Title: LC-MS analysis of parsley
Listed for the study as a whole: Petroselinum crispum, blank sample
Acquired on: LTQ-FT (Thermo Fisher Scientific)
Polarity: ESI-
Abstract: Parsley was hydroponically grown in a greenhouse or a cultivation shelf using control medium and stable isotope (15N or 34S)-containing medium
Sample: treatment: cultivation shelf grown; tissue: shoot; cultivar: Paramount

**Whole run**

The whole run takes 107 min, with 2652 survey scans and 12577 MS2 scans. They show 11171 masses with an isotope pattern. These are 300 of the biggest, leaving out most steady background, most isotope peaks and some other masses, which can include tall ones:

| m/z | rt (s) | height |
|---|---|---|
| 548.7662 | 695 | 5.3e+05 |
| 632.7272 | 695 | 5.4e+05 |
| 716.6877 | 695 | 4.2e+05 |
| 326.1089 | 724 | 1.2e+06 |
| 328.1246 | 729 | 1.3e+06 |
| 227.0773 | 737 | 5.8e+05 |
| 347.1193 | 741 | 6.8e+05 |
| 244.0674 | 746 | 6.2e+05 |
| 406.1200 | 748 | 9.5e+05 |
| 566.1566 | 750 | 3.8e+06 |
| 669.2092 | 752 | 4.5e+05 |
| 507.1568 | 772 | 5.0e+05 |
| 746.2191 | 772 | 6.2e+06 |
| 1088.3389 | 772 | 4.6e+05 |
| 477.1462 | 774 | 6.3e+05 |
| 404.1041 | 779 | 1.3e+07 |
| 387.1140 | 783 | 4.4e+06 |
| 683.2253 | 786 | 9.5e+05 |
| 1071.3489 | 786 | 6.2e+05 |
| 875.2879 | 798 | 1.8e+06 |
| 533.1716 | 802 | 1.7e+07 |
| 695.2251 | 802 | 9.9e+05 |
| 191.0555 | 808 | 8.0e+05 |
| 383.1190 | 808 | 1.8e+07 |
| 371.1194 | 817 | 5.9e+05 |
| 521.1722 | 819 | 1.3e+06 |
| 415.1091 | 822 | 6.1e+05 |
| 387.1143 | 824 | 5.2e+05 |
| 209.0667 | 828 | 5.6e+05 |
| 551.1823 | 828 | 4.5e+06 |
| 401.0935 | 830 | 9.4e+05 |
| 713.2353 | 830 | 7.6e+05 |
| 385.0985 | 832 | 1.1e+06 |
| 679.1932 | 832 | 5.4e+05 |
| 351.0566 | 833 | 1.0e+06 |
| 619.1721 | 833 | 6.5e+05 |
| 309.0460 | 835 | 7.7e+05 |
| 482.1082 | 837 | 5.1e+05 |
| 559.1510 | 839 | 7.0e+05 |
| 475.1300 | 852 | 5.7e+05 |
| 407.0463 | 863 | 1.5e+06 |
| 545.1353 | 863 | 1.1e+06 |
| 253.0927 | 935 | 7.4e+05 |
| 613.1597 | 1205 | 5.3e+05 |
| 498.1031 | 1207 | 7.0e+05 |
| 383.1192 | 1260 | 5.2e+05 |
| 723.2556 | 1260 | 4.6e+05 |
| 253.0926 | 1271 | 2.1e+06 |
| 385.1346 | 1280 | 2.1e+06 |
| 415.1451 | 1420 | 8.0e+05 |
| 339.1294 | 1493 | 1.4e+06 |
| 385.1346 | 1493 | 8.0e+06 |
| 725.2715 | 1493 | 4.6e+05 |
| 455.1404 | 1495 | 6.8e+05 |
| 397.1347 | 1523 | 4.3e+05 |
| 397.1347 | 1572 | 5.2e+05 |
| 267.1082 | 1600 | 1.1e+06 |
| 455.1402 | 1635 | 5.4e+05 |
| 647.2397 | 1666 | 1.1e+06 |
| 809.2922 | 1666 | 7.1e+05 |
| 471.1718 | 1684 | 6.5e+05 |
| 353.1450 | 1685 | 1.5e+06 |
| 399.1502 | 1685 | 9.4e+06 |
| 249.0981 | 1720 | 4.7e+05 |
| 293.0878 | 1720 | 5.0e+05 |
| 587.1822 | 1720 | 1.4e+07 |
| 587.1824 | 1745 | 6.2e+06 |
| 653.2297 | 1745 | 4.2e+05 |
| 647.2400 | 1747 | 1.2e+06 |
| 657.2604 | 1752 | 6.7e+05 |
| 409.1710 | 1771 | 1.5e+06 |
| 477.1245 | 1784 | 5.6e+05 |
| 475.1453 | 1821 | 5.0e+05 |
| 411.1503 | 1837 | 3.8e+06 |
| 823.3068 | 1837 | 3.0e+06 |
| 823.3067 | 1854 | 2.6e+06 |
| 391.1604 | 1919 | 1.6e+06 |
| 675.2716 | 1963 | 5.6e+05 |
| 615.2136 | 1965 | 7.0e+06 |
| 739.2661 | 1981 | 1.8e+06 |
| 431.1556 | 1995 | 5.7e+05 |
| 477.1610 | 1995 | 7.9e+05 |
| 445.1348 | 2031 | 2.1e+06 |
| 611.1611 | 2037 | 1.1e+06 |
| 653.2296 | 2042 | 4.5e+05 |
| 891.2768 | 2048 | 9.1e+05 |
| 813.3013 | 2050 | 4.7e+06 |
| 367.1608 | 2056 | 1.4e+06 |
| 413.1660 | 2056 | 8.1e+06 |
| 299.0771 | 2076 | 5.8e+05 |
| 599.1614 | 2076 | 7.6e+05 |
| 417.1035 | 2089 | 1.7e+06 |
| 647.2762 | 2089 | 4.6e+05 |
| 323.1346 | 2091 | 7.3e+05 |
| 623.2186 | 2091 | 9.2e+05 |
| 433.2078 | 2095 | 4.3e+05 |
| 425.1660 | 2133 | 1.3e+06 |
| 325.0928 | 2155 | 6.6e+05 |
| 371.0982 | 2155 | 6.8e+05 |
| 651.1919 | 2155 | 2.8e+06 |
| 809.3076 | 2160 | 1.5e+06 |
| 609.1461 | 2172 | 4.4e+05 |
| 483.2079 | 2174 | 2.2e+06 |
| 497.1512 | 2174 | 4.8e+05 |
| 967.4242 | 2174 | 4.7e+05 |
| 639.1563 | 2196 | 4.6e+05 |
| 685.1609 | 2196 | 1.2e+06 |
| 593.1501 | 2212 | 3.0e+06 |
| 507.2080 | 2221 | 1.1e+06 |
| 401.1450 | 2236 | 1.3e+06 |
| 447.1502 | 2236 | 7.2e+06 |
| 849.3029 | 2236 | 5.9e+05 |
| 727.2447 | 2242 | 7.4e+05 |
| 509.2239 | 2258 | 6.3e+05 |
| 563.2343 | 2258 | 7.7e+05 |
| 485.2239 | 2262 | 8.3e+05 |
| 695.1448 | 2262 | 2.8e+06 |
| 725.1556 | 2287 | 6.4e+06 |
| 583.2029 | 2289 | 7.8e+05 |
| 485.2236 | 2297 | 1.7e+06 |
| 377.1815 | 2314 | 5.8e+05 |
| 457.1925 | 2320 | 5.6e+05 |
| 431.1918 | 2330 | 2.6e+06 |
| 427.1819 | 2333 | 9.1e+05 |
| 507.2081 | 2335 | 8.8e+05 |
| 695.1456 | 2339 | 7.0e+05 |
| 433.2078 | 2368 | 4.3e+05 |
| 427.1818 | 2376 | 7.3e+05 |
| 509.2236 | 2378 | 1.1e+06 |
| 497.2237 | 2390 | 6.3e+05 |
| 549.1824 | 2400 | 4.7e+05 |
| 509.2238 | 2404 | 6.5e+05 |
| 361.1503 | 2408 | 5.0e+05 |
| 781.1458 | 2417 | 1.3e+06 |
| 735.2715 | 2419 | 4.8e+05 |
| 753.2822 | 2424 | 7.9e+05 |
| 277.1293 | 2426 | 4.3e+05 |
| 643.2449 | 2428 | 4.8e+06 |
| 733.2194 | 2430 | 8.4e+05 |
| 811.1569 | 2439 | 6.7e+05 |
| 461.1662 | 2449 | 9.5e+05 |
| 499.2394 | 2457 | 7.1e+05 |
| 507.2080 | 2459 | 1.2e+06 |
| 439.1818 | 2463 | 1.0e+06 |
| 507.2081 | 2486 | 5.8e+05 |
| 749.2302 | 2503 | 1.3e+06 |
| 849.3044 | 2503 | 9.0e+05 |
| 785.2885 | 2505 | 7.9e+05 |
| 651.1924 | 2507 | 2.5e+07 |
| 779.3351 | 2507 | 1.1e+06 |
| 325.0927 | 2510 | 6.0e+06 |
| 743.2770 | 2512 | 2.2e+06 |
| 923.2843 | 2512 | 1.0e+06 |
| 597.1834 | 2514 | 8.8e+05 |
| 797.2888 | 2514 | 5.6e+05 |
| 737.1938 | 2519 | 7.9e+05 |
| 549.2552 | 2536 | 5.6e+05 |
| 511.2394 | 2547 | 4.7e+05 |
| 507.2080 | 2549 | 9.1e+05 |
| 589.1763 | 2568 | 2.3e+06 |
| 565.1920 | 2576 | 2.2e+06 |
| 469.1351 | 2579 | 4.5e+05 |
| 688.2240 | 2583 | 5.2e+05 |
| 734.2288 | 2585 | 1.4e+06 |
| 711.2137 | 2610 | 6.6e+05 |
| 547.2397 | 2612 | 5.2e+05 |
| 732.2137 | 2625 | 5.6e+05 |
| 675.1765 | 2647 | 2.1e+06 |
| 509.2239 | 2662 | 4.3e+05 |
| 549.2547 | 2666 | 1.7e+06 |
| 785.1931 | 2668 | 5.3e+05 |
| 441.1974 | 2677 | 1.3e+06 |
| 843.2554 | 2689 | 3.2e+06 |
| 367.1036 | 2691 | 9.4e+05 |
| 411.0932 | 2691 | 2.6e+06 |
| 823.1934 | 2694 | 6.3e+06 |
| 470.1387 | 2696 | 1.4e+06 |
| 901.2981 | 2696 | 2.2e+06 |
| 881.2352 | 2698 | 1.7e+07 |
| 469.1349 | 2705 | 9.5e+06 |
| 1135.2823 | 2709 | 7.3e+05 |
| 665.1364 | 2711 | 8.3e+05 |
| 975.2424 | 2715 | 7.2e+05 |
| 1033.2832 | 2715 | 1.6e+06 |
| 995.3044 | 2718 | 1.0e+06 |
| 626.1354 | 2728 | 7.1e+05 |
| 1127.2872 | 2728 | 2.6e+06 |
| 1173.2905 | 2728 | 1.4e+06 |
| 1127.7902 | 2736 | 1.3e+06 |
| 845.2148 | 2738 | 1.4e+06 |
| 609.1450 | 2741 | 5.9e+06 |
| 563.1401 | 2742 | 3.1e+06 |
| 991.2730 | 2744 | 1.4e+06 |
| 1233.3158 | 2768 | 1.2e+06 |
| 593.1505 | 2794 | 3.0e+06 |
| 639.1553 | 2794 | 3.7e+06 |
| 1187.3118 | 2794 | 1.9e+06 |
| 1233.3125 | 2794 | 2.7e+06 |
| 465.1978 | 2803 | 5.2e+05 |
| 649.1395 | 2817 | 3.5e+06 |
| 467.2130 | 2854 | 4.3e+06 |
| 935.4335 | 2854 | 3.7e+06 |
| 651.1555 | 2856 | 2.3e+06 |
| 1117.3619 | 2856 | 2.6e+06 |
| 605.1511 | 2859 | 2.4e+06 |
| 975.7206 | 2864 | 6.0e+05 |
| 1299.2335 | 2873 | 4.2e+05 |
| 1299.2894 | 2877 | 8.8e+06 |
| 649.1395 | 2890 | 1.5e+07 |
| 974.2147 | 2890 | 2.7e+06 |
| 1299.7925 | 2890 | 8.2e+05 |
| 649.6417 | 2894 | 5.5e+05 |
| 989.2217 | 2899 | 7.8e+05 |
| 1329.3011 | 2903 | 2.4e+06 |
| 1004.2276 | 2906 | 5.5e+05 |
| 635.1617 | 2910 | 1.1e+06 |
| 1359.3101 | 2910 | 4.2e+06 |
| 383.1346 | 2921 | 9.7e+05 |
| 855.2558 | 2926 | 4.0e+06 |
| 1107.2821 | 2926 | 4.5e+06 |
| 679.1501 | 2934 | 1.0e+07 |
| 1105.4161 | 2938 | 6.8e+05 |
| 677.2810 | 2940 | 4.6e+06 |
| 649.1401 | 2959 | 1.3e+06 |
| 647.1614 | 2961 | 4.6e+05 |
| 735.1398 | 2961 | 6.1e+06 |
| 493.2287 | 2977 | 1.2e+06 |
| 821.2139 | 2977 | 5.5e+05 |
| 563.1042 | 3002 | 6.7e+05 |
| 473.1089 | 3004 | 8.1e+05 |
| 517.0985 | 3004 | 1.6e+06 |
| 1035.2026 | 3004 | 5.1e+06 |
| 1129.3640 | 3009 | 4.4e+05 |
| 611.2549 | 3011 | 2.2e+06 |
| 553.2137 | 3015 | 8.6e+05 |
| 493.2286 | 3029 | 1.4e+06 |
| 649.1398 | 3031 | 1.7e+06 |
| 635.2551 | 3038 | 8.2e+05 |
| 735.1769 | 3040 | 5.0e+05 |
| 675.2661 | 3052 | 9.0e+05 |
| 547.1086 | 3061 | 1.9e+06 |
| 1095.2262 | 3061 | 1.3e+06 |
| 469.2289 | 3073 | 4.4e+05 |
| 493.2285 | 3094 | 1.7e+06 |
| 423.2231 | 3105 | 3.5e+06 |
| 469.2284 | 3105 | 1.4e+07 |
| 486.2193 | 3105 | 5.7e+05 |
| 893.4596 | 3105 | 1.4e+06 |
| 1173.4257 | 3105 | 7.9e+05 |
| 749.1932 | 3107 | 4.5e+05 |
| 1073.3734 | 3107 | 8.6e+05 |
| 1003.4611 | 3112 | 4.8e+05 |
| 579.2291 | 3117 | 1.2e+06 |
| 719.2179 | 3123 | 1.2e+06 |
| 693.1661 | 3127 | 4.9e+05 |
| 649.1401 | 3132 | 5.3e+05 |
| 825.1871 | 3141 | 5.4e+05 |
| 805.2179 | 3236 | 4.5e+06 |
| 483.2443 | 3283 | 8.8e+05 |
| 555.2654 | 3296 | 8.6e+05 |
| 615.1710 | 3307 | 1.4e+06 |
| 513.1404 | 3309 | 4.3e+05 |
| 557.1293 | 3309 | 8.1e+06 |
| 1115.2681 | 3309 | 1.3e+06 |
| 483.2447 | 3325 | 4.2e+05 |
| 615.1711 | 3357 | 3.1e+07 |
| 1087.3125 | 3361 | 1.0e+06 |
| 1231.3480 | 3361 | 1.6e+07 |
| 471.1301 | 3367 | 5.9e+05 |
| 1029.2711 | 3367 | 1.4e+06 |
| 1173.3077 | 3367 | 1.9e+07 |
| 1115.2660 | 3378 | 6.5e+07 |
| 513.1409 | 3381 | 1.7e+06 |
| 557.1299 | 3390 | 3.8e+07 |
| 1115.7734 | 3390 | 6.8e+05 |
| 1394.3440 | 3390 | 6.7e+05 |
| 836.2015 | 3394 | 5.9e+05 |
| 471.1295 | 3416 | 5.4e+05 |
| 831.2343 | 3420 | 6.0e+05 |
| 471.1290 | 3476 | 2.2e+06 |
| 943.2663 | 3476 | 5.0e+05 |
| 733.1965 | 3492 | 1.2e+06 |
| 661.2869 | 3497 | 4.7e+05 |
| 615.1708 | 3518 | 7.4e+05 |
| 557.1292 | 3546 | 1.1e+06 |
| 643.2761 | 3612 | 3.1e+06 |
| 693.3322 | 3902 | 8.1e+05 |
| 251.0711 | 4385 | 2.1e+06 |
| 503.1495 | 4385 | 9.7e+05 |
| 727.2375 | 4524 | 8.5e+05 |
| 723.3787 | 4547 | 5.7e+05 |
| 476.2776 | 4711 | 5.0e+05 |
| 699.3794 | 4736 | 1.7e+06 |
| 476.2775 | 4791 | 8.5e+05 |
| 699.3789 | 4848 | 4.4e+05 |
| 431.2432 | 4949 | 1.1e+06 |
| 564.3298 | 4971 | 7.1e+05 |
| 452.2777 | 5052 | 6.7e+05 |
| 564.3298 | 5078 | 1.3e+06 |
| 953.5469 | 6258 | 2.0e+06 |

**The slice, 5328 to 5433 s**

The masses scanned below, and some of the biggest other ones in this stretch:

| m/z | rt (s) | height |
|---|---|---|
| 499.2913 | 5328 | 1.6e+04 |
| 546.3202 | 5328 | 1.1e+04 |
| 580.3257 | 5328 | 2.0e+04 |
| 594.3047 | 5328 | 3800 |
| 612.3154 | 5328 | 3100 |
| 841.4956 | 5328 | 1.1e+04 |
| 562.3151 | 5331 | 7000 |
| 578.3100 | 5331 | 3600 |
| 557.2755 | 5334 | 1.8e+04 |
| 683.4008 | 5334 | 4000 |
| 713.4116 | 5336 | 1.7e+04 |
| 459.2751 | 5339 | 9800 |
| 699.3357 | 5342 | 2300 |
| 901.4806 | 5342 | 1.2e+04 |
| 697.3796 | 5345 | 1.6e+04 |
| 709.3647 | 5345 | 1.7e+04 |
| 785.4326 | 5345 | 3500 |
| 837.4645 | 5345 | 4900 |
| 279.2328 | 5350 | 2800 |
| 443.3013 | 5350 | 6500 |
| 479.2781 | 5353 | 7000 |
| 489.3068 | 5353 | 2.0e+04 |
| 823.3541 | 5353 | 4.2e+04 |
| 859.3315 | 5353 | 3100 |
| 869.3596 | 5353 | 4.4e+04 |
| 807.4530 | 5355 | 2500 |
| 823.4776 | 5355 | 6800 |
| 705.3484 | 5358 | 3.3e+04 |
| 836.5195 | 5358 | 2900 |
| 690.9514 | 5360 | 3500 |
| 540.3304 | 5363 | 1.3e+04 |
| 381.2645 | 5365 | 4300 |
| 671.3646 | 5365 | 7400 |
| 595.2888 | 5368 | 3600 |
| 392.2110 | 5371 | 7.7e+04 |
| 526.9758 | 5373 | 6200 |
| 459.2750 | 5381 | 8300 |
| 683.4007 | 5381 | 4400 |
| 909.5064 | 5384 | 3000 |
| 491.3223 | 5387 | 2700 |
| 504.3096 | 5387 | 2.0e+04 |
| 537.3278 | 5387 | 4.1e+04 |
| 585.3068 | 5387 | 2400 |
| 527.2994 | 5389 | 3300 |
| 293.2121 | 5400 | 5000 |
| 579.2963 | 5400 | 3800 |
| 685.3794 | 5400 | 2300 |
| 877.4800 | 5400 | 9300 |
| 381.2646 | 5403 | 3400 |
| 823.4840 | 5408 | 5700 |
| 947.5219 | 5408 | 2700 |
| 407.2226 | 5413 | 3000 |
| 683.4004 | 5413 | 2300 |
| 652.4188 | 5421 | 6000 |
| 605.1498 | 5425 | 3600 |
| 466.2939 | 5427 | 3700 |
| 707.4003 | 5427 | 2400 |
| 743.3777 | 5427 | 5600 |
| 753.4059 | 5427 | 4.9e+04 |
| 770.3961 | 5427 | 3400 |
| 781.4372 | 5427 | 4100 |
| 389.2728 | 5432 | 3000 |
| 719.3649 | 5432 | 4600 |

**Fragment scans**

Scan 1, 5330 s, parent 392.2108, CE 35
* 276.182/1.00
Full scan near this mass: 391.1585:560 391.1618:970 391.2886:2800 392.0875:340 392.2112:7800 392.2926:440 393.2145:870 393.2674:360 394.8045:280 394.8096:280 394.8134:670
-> Ranked ion formulas (unconfirmed): C18H34NO6S-, score 0.34.

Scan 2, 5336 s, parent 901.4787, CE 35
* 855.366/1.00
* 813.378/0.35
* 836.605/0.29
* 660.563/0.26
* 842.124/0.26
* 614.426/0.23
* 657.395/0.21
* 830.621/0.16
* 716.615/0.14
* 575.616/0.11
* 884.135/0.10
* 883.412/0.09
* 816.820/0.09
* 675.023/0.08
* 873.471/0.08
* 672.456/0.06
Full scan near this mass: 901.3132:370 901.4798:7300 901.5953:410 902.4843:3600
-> Best ion formula, uncertain: C45H73O18-. This scan alone may not settle the call. Much of the strong signal is not assigned to this ion.

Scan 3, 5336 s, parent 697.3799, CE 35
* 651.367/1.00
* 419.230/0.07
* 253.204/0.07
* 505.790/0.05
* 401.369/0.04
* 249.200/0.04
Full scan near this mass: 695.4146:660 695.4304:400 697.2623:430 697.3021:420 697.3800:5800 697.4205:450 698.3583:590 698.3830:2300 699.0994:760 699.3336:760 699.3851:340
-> Best ion formula, uncertain: C36H57O13-.

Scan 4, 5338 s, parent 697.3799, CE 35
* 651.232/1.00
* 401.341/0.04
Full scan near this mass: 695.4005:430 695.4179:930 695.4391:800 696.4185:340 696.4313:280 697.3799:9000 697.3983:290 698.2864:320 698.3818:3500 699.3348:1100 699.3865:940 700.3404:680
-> Best ion formula, uncertain: C36H57O13-. Much of the strong signal is not assigned to this ion.

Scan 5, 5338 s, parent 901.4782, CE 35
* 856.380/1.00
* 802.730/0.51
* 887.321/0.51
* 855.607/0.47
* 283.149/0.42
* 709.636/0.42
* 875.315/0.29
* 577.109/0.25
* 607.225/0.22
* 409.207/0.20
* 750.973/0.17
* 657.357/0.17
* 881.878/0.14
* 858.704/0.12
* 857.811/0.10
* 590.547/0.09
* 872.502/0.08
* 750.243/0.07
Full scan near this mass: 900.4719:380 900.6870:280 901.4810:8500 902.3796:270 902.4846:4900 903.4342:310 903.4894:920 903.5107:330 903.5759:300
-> Best ion formula, uncertain: C45H73O18-. This scan alone may not settle the call. Much of the strong signal is not assigned to this ion.

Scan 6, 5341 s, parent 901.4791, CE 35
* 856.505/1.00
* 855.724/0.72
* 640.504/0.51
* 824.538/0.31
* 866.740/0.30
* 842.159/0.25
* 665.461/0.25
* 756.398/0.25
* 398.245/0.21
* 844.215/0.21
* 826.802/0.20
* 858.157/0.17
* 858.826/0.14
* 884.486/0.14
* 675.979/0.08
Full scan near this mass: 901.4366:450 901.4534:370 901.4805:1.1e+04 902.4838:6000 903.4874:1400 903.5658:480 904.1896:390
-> Best ion formula, uncertain: C45H73O18-. This scan alone may not settle the call. Much of the strong signal is not assigned to this ion.

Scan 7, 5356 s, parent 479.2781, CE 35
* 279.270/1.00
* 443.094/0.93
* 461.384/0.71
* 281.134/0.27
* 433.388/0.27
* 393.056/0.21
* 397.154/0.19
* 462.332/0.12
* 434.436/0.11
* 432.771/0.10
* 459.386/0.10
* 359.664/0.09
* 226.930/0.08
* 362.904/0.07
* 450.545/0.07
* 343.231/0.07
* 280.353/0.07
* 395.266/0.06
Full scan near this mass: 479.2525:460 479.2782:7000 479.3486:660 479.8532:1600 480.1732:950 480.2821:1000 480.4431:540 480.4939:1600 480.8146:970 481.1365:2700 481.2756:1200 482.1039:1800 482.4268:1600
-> Best ion formula, uncertain: C23H44O8P-. Much of the strong signal is not assigned to this ion.

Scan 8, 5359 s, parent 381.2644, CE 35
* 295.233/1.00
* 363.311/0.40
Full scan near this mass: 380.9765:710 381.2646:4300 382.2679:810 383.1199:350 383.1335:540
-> Best ion formula, uncertain: C22H37O5-. Much of the strong signal is not assigned to this ion.

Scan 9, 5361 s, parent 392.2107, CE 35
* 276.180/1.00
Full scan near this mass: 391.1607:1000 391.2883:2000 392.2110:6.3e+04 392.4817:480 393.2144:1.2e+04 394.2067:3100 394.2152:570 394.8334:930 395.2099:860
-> Best ion formula, uncertain: C18H34NO6S-.
Peaks:
- 276.180 = C17H26NS-

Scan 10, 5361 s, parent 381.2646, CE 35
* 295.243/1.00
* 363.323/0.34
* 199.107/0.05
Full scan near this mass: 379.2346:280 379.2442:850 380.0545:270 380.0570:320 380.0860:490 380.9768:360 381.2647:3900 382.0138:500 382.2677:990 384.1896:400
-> Best ion formula, uncertain: C22H37O5-.

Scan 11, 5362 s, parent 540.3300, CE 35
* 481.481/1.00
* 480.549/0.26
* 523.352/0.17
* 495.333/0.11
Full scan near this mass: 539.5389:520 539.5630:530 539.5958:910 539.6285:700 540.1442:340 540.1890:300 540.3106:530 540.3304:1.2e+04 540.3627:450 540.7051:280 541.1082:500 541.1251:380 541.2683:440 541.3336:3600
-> Best ion formula, uncertain: C25H51NO9P-. Much of the strong signal is not assigned to this ion.

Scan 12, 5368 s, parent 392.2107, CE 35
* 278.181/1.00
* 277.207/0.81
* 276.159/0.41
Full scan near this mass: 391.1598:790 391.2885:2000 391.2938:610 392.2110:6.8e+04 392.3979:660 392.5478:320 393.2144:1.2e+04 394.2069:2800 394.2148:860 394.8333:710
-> Ranked ion formulas (unconfirmed): C18H34NO6S-, score 0.51. If right, neutral C18H35NO6S, [M-H]-. Under C18H34NO6S-: peaks explained: 278.181 C13H28NO3S-, 276.159 C16H22NO3-.

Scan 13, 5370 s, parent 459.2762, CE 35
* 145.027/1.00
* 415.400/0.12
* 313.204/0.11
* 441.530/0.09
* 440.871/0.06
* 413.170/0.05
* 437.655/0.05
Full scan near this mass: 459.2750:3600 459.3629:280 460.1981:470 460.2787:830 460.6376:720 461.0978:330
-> Ranked ion formulas (unconfirmed): C28H35N4O2-, score 0.09.

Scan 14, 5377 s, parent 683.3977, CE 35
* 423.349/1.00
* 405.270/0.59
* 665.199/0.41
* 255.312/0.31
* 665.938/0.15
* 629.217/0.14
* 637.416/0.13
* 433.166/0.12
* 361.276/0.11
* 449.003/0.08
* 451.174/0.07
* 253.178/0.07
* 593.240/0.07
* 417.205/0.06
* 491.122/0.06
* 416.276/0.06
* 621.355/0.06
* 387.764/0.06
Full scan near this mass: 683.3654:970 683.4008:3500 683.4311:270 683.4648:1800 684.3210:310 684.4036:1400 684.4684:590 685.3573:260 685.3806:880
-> Best ion formula, uncertain: C36H59O12-. This scan alone may not settle the call.

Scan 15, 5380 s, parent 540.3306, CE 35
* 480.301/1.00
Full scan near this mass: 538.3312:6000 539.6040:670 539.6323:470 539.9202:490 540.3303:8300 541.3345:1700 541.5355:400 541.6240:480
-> Best ion formula, uncertain: C25H51NO9P-. Much of the strong signal is not assigned to this ion.

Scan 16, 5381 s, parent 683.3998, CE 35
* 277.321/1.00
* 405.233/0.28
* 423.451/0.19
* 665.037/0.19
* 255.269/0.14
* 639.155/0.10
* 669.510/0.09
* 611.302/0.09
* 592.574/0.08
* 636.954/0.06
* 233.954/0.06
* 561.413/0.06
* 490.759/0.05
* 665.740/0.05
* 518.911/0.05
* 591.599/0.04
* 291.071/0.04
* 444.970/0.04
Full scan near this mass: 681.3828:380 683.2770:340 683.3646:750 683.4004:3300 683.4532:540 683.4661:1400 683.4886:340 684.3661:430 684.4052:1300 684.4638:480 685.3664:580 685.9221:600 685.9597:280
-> Best ion formula, uncertain: C36H59O12-. This scan alone may not settle the call. Much of the strong signal is not assigned to this ion. The spectrum may be mixed.

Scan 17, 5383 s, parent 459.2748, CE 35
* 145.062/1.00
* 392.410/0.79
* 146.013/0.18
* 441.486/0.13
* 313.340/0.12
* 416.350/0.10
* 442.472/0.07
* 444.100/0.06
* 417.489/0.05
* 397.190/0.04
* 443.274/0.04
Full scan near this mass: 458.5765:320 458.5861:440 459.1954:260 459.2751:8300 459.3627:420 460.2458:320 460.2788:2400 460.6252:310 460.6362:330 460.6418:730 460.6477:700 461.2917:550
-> Best ion formula, uncertain: C27H39O6-. Much of the strong signal is not assigned to this ion.

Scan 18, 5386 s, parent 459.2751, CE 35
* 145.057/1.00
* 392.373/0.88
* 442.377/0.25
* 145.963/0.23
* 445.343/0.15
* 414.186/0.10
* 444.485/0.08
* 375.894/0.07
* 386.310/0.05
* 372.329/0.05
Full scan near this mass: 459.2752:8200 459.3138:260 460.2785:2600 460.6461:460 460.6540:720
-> Best ion formula, uncertain: C27H39O6-. This scan alone may not settle the call. Much of the strong signal is not assigned to this ion.

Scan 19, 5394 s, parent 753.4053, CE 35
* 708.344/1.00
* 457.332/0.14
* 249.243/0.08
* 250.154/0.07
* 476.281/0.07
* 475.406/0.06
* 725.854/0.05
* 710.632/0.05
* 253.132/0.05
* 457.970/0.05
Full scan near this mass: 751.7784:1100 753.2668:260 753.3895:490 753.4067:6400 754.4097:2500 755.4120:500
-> Best ion formula, uncertain: C39H61O14-. This scan alone may not settle the call. Much of the strong signal is not assigned to this ion.

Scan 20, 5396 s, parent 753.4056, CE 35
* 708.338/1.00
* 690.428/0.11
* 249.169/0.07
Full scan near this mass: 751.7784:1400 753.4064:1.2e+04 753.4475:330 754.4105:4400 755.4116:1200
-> Best ion formula, uncertain: C39H61O14-. This scan alone may not settle the call.

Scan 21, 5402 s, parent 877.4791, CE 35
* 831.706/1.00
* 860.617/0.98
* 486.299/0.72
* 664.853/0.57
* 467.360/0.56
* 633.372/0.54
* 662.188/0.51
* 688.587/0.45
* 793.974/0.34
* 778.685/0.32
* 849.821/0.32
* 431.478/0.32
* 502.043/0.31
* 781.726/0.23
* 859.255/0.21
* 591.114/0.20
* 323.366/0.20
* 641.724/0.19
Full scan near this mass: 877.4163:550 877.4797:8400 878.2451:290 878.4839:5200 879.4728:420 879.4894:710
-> Best ion formula, uncertain: C43H73O18-. Much of the strong signal is not assigned to this ion.

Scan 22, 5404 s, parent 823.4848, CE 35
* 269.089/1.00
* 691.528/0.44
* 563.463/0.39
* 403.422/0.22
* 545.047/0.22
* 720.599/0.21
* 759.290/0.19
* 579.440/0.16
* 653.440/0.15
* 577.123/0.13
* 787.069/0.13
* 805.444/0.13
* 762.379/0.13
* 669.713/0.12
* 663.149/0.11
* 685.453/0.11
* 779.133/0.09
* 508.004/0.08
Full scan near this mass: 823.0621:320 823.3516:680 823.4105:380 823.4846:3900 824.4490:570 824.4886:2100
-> Best ion formula, uncertain: C44H71O14-. Much of the strong signal is not assigned to this ion.

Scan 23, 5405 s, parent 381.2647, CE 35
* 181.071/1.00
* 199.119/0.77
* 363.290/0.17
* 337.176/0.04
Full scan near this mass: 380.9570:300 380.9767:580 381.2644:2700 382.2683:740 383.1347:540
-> Composition C22H37O5-; not identified further. This scan alone may not settle the call. Much of the strong signal is not assigned to this ion.

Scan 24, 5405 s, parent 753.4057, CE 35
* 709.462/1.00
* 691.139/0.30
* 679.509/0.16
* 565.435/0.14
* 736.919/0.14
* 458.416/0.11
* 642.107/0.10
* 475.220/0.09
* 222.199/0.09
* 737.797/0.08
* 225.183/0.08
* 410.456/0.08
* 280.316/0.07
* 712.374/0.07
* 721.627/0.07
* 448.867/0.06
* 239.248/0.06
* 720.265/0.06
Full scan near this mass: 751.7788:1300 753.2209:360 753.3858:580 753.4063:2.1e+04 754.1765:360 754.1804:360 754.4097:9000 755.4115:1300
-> Best ion formula, uncertain: C39H61O14-. Much of the strong signal is not assigned to this ion.

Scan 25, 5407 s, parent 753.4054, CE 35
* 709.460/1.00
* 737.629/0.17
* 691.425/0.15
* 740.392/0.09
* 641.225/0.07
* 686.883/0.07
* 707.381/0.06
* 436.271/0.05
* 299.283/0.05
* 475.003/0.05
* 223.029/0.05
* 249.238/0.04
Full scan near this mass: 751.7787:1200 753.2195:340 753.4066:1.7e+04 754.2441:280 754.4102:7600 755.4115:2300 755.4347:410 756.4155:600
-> Best ion formula, uncertain: C39H61O14-. This scan alone may not settle the call. Much of the strong signal is not assigned to this ion.

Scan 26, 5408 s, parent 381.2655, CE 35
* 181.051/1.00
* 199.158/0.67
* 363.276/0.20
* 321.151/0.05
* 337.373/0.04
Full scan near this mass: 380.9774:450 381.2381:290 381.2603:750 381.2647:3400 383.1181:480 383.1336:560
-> Composition C22H37O5-; not identified further. This scan alone may not settle the call.
Structure candidates for C22H38O5 [M-H]-, most likely first:
- Unoprostone, CCCCCCCC(=O)CCC1C(O)CC(O)C1CC=CCCCC(=O)O: 0.36
- something else: 0.64
Peaks:
- 181.051 = C9H9O4-

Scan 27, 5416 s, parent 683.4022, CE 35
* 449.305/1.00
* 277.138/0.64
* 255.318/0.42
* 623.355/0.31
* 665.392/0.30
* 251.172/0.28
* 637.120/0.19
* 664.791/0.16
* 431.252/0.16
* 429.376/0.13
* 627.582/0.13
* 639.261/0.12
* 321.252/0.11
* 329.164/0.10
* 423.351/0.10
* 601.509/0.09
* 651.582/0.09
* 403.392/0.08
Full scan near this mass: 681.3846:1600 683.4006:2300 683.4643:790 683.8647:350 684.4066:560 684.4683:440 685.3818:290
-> Best ion formula, uncertain: C36H59O12-. This scan alone may not settle the call. Much of the strong signal is not assigned to this ion.

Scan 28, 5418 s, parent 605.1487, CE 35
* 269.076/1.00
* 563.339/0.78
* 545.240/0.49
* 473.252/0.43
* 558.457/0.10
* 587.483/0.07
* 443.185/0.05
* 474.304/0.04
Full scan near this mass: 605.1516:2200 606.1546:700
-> Best ion formula, uncertain: C28H29O15-. This scan alone may not settle the call. Much of the strong signal is not assigned to this ion.

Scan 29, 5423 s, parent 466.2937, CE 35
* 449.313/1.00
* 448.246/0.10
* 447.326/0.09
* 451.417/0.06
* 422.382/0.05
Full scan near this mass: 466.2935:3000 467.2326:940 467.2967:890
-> Best ion formula, uncertain: C22H45NO7P-. Much of the strong signal is not assigned to this ion.

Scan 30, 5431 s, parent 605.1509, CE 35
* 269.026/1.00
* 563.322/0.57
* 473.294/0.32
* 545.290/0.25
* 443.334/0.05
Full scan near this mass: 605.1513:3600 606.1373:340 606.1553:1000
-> Best ion formula, uncertain: C28H29O15-. Much of the strong signal is not assigned to this ion.

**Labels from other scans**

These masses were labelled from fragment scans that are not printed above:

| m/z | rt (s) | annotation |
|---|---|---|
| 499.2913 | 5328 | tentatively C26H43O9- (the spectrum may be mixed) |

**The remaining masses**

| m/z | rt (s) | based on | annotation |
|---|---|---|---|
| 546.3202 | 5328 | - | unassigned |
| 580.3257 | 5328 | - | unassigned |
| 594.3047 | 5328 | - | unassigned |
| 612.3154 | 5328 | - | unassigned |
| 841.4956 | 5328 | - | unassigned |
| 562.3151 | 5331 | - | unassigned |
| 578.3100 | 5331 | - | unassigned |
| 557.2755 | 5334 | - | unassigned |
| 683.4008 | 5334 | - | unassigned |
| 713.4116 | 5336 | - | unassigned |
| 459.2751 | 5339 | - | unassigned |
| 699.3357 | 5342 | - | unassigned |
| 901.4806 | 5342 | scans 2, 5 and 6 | tentatively C45H73O18- (the spectrum may be mixed) |
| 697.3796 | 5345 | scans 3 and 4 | tentatively C36H57O13- |
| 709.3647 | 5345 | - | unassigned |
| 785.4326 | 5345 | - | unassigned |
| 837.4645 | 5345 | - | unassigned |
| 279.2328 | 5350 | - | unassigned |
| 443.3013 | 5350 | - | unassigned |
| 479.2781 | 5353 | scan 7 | tentatively C23H44O8P- (the spectrum may be mixed) |
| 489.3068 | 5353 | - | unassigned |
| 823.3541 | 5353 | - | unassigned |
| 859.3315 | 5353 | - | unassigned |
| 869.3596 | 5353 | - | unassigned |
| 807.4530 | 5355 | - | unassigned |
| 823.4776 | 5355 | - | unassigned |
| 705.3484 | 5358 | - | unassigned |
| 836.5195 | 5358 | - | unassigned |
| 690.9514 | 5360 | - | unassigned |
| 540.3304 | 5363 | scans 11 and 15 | tentatively C25H51NO9P- (the spectrum may be mixed) |
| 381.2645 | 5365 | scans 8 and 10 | tentatively C22H37O5- (the spectrum may be mixed) |
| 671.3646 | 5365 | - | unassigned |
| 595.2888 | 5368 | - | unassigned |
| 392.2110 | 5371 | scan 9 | tentatively C18H34NO6S- |
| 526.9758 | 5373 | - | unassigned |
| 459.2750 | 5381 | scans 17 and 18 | tentatively C27H39O6- (the spectrum may be mixed) |
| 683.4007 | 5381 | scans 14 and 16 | tentatively C36H59O12- |
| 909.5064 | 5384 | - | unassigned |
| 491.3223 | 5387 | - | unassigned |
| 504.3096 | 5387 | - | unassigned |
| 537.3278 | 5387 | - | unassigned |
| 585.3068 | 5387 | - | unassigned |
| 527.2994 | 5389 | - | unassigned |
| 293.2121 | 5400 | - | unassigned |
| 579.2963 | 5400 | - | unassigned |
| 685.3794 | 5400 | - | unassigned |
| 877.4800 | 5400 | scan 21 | tentatively C43H73O18- (the spectrum may be mixed) |
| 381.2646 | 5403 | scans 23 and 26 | probably C22H37O5- (the spectrum may be mixed) |
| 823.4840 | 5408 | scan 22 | tentatively C44H71O14- (the spectrum may be mixed) |
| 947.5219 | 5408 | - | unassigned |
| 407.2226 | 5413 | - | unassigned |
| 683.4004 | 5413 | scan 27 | tentatively C36H59O12- (the spectrum may be mixed) |
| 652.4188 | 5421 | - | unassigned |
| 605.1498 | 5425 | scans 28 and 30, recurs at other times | tentatively C28H29O15- (the spectrum may be mixed) (perhaps background, or a peak's tail) |
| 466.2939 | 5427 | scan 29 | tentatively C22H45NO7P- (the spectrum may be mixed) |
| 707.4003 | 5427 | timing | probably [M-H]- of the molecule that gives 753.4059 (tentatively C38H60O12) |
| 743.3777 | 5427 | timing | probably [M+Cl]- of the molecule that gives 753.4059 (tentatively C38H60O12) |
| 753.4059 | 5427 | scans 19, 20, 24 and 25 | tentatively C39H61O14- (the spectrum may be mixed), which with 707.4003, 743.3777 and 770.3961 fits [M+HCOO]- of C38H60O12 |
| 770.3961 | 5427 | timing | probably [M+NO3]- of the molecule that gives 753.4059 (tentatively C38H60O12) |
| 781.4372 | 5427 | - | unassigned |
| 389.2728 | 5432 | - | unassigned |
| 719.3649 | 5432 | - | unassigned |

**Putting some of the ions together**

- At 5427 s, 4 masses probably come from one molecule, C38H60O12: 753.4059 [M+HCOO]-, 707.4003 [M-H]-, 743.3777 [M+Cl]- and 770.3961 [M+NO3]-.